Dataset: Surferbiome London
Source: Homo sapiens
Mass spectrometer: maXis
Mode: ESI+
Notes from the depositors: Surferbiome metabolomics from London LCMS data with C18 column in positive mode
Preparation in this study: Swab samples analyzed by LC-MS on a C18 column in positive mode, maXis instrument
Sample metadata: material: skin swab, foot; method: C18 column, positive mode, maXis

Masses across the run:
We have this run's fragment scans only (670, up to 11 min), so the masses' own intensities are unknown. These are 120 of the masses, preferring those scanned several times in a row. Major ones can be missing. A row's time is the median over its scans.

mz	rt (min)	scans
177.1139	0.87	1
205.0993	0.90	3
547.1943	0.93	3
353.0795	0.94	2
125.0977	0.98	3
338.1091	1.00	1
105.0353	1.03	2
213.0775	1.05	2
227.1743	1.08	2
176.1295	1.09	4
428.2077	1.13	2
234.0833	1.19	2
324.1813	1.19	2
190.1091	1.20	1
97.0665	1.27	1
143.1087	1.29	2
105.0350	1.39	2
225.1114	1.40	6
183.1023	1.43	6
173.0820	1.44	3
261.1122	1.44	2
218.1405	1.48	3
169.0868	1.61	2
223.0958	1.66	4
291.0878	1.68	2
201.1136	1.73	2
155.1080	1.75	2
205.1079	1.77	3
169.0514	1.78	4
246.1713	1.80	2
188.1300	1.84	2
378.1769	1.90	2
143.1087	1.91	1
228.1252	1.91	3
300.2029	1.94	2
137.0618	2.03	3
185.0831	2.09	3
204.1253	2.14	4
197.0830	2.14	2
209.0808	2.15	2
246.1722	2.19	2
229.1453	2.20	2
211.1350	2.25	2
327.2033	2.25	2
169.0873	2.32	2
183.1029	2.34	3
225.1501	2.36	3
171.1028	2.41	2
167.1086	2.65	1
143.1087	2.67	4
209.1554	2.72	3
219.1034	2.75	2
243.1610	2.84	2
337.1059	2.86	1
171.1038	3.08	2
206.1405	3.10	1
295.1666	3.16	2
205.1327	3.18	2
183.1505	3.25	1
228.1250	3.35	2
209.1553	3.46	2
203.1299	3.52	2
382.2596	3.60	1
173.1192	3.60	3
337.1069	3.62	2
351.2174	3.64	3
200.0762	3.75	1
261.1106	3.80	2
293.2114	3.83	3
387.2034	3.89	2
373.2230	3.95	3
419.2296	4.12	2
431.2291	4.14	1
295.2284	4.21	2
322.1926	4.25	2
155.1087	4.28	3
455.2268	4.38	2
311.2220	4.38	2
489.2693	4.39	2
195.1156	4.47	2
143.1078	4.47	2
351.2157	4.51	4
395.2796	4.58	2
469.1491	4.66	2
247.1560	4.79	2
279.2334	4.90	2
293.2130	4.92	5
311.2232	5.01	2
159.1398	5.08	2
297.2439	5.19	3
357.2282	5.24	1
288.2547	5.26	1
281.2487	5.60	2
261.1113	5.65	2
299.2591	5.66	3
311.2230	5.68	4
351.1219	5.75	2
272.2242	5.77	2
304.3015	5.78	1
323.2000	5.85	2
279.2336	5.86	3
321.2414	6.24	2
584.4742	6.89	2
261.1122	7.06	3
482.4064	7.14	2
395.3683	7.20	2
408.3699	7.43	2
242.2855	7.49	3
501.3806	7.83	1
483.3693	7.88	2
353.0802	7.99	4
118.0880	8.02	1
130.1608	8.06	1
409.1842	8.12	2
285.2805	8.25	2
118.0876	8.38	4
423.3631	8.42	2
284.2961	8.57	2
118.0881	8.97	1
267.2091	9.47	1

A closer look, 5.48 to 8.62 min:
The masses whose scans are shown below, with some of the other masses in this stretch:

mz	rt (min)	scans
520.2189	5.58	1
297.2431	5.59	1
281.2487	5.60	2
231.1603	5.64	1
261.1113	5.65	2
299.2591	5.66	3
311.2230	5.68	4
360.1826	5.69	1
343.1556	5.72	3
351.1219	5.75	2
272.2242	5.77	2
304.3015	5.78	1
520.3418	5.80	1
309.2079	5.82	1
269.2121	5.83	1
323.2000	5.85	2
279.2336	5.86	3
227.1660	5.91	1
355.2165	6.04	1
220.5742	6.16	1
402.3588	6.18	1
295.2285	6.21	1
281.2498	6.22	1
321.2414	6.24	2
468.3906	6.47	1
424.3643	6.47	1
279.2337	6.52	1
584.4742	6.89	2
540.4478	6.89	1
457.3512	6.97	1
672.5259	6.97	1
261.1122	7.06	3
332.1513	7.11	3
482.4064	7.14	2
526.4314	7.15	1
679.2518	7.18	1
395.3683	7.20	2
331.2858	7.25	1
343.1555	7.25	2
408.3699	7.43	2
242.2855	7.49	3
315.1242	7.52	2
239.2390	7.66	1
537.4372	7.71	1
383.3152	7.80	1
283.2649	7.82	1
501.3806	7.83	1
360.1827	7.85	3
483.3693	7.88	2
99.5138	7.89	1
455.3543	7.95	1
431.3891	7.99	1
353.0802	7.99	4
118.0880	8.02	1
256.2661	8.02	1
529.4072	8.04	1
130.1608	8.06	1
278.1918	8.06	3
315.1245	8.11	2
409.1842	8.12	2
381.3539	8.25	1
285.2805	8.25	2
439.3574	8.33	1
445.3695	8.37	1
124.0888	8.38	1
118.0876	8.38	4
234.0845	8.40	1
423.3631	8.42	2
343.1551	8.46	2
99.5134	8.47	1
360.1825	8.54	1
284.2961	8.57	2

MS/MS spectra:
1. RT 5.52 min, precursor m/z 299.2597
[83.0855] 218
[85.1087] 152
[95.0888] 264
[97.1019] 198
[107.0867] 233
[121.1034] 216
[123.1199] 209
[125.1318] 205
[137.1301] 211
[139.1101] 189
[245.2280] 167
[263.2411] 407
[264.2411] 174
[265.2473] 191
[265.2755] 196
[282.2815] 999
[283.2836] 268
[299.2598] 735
Precursor loses 3 H2O to 245.2280. By mass alone: 83.0855 C6H11+. Formula: undetermined. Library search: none.

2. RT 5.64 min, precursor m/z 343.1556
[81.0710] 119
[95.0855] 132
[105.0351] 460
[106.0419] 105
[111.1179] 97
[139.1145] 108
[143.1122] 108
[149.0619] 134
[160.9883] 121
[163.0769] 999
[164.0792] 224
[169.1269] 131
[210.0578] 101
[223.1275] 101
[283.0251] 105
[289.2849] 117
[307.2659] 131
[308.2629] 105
Best ion formula, uncertain: C20H23O5+. Much of the strong signal is not assigned to this ion.

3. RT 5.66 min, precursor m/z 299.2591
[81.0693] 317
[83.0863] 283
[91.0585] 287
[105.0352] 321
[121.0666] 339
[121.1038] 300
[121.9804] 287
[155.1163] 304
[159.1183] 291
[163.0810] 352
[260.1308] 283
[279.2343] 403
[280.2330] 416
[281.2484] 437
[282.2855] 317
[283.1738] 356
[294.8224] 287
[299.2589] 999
Best ion formula, uncertain: C18H35O3+. Much of the strong signal is not assigned to this ion.

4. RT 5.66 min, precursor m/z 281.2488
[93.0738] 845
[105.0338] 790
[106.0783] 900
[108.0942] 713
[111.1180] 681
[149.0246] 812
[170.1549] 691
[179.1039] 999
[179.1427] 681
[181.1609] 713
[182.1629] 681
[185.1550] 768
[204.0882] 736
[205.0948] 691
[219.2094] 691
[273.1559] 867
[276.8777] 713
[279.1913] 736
Best ion formula, uncertain: C18H33O2+. A better scan would help confirm this. Much of the strong signal is not assigned to this ion.

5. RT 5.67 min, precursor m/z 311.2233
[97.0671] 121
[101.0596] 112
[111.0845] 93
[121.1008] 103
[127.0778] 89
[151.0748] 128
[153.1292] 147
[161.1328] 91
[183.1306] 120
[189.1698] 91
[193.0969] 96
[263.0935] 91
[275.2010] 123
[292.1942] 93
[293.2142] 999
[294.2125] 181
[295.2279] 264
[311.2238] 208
Composition C18H31O4+; not identified further. A better scan would help confirm this.

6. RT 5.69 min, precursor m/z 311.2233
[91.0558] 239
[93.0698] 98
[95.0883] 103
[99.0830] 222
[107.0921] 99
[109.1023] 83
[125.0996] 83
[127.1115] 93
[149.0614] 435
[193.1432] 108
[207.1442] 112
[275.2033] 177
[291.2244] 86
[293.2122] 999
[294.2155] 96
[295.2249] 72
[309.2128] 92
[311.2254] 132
Best ion formula, uncertain: C18H31O4+.

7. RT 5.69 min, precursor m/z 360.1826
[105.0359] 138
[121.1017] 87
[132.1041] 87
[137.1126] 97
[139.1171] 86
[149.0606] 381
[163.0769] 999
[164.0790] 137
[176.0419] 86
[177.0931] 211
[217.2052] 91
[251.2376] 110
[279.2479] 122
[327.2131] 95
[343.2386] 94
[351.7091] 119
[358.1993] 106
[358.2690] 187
Composition C20H26NO5+; not identified further. A better scan would help confirm this.

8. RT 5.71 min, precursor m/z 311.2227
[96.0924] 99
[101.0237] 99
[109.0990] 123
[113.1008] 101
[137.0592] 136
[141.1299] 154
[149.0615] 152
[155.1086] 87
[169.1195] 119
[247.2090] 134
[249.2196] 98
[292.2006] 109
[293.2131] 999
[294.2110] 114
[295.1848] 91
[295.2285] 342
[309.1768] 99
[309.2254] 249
Best ion formula, uncertain: C18H31O4+.

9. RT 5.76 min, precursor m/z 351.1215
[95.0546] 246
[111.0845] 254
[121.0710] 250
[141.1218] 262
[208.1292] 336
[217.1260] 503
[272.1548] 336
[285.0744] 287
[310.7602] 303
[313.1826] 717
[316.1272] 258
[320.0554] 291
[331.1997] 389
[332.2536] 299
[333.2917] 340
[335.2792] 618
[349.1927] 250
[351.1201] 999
Best ion formula, uncertain: C19H20NaO5+. This ion alone may not settle the call. Much of the strong signal is not assigned to this ion.

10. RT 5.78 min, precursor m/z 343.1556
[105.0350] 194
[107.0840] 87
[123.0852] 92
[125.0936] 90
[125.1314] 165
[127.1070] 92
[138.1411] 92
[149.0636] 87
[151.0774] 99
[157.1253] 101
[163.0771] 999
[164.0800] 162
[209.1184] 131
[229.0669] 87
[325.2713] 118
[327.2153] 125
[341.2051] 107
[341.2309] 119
Best ion formula, uncertain: C20H23O5+. Much of the strong signal is not assigned to this ion.

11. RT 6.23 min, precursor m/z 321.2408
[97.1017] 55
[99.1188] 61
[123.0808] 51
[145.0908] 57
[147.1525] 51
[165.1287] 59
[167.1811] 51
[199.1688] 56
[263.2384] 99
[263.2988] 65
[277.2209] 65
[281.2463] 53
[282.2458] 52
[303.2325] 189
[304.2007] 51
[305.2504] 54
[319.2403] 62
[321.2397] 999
By mass alone: 123.0808 C8H11O+, 97.1017 C7H13+. Formula: undetermined. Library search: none.

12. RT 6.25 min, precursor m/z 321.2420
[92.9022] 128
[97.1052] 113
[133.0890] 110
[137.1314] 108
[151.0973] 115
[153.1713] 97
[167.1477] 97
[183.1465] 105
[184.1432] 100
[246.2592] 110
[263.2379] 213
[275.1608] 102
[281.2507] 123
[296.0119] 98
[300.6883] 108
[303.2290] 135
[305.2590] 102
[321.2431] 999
Best ion formula, uncertain: C20H33O3+.

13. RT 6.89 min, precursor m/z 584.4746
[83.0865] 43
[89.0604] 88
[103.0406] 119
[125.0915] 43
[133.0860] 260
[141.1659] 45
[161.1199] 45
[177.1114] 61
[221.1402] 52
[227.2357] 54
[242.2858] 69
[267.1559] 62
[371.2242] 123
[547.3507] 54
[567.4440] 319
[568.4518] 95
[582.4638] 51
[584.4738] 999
Best ion formula, uncertain: C30H66NO9+.

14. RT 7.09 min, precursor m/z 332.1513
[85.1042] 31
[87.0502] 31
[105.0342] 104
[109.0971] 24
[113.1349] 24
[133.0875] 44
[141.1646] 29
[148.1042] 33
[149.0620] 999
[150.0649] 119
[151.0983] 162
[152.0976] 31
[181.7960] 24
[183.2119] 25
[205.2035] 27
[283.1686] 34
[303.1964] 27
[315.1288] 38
Composition C18H22NO5+; not identified further. A better scan would help confirm this. Much of the strong signal is not assigned to this ion.

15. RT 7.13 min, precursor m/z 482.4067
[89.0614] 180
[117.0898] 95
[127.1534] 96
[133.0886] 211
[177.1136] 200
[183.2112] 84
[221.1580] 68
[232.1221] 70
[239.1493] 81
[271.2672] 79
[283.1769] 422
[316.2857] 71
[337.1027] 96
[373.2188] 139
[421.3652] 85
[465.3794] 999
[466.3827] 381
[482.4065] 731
Best ion formula, uncertain: C25H56NO7+. (p = 0.88). Likely class: Organooxygen compounds. A better scan would help confirm this.
Annotated peaks: 117.0898 = C6H13O2+; 239.1493 = C10H23O6+; 465.3794 = C25H53O7+ (NH3 lost); 482.4065 = C25H56NO7+ precursor

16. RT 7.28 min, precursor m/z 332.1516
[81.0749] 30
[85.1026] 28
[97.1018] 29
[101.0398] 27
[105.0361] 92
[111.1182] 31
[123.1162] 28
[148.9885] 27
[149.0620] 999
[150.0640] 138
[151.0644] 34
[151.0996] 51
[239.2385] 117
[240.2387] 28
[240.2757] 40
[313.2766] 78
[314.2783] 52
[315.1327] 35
Composition C18H22NO5+; not identified further. A better scan would help confirm this. Much of the strong signal is not assigned to this ion.

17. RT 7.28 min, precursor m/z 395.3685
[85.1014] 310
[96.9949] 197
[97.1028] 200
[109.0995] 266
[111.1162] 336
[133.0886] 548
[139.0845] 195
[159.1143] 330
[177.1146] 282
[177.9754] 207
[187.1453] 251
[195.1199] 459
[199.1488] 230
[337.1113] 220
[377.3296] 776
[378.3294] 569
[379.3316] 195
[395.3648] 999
Best ion formula, uncertain: C29H47+. A better scan would help confirm this. Much of the strong signal is not assigned to this ion.

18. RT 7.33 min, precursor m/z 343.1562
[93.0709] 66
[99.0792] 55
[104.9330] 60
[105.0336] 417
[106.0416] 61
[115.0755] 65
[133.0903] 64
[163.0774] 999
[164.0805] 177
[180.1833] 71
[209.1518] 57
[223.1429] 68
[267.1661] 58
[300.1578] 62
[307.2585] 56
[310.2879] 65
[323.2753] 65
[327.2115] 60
Best ion formula, uncertain: C20H23O5+. Much of the strong signal is not assigned to this ion.

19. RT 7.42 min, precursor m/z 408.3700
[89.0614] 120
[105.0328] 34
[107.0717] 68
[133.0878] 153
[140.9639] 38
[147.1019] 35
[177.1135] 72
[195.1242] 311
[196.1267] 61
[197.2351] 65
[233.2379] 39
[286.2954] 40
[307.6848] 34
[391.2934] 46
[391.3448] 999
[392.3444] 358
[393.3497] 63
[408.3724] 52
Best ion formula, uncertain: C22H50NO5+. A better scan would help confirm this.

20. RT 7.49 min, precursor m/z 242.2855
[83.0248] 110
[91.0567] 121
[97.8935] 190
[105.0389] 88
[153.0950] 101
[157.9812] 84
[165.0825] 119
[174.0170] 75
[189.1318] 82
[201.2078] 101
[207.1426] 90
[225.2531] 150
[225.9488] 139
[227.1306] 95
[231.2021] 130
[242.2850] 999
Best ion formula, uncertain: C16H36N+. A better scan would help confirm this.

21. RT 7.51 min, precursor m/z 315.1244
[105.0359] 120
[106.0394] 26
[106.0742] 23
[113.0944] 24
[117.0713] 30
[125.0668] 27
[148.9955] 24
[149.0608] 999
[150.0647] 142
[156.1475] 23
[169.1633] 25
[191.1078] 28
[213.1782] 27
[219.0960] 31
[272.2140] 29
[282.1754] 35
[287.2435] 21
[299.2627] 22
Best ion formula, uncertain: C18H19O5+. A better scan would help confirm this.

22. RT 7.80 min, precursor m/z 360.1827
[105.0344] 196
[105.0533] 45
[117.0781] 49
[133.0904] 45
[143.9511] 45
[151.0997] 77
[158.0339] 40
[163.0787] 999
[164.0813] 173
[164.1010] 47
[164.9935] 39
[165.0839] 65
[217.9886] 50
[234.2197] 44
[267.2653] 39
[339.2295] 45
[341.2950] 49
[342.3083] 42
Composition C20H26NO5+; not identified further. A better scan would help confirm this. Much of the strong signal is not assigned to this ion.

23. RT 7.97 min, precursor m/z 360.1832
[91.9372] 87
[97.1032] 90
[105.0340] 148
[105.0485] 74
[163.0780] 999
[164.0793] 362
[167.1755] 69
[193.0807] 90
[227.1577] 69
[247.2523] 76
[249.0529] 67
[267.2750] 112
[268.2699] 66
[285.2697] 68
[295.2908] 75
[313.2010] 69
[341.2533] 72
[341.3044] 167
Best ion formula, uncertain: C20H26NO5+. A better scan would help confirm this. Much of the strong signal is not assigned to this ion.

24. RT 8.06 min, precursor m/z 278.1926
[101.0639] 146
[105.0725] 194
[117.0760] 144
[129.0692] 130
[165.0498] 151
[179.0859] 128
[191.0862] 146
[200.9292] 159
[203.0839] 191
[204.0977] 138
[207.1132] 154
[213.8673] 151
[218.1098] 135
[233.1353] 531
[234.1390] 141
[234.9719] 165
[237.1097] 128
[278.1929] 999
Formula: undetermined. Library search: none.

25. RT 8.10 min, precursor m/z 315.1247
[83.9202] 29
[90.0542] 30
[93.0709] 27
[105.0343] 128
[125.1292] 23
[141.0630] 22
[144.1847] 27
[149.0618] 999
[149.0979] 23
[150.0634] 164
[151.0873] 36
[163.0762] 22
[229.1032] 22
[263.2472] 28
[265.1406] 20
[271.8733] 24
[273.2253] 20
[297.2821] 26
Best ion formula, uncertain: C18H19O5+. A better scan would help confirm this. Much of the strong signal is not assigned to this ion.

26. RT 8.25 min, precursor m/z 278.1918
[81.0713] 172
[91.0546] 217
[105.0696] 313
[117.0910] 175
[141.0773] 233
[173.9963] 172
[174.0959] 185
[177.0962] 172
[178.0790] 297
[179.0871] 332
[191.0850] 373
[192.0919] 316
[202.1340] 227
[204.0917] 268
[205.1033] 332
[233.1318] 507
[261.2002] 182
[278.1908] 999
Composition C20H24N+; not identified further.

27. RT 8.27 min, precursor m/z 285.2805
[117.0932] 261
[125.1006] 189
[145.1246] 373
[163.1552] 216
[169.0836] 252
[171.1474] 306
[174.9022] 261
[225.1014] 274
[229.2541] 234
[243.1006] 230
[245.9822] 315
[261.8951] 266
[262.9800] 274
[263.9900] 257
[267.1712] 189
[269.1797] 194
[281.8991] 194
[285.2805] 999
Formula: undetermined. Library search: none.

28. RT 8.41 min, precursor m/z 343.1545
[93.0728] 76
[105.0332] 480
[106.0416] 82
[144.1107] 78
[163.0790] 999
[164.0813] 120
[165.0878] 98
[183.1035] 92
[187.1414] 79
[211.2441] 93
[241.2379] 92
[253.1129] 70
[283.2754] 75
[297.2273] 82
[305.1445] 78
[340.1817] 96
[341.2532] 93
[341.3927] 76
Composition C20H23O5+; not identified further. Much of the strong signal is not assigned to this ion.

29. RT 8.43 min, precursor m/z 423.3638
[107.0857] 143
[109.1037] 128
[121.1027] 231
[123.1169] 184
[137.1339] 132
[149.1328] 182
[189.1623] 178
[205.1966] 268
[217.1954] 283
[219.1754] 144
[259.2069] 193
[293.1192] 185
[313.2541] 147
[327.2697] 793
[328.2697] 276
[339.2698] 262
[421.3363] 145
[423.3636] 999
By mass alone: 149.1328 C11H17+, 123.1169 C9H15+, 107.0857 C8H11+. Formula: undetermined. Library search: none.

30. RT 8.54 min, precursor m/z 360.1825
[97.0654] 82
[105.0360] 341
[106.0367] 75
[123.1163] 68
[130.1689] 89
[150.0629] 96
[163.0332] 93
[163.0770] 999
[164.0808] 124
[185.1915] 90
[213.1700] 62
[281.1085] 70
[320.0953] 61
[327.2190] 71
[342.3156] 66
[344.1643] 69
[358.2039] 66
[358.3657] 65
Best ion formula, uncertain: C20H26NO5+.

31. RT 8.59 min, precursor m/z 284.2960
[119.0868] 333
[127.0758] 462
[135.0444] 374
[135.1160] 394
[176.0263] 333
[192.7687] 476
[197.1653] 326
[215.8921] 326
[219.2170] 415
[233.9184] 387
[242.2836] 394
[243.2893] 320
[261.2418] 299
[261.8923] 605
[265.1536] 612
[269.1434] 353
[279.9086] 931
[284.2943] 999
Best ion formula, uncertain: C18H38NO+. A better scan would help confirm this. Much of the strong signal is not assigned to this ion.

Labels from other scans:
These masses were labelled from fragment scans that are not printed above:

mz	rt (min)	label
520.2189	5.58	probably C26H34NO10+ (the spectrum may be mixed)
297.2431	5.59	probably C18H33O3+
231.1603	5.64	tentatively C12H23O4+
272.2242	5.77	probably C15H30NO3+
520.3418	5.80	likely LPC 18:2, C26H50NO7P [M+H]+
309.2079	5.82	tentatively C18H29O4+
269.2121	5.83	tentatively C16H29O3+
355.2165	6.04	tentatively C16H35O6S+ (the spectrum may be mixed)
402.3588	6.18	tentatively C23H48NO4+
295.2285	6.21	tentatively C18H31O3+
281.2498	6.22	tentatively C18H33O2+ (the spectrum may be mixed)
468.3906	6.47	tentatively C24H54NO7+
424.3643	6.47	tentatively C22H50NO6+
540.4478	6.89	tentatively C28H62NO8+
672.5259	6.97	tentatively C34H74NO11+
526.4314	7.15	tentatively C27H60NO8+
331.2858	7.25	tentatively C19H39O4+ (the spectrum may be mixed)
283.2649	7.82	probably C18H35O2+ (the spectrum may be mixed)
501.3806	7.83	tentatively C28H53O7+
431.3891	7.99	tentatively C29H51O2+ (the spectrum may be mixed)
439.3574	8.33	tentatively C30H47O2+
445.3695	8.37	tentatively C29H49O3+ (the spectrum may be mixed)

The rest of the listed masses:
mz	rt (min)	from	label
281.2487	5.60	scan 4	tentatively C18H33O2+ (the spectrum may be mixed)
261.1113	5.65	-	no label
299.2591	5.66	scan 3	tentatively C18H35O3+ (the spectrum may be mixed)
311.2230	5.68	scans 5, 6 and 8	probably C18H31O4+
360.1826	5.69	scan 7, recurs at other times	probably C20H26NO5+ (perhaps background, or a peak's tail)
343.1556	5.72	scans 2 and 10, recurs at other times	tentatively C20H23O5+ (the spectrum may be mixed) (perhaps background, or a peak's tail)
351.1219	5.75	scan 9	tentatively C19H20NaO5+ (the spectrum may be mixed)
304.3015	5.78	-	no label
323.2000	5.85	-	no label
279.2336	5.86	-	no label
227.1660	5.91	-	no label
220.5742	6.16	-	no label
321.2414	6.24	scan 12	tentatively C20H33O3+
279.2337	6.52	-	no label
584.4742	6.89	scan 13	tentatively C30H66NO9+
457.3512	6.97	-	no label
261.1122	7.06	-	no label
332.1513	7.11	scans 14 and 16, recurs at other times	probably C18H22NO5+ (the spectrum may be mixed) (perhaps background, or a peak's tail)
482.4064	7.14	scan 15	tentatively C25H56NO7+
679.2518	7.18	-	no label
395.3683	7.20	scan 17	tentatively C29H47+ (the spectrum may be mixed)
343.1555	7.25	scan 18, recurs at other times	tentatively C20H23O5+ (the spectrum may be mixed) (perhaps background, or a peak's tail)
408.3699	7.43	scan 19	tentatively C22H50NO5+
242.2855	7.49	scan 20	tentatively C16H36N+
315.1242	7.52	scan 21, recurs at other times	tentatively C18H19O5+ (perhaps background, or a peak's tail)
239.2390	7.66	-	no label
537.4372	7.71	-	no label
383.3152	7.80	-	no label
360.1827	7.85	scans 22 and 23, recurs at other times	probably C20H26NO5+ (the spectrum may be mixed) (perhaps background, or a peak's tail)
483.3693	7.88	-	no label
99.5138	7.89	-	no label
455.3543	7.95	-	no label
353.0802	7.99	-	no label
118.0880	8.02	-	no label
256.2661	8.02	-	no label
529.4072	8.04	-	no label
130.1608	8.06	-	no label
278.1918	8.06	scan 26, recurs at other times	probably C20H24N+ (perhaps background, or a peak's tail)
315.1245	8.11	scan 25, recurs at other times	tentatively C18H19O5+ (the spectrum may be mixed) (perhaps background, or a peak's tail)
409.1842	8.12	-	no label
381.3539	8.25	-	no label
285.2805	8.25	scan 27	no label
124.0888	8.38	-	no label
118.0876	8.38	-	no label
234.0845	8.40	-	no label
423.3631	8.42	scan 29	no label
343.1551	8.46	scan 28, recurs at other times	probably C20H23O5+ (the spectrum may be mixed) (perhaps background, or a peak's tail)
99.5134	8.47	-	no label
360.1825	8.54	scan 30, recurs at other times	tentatively C20H26NO5+ (perhaps background, or a peak's tail)
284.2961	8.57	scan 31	tentatively C18H38NO+ (the spectrum may be mixed)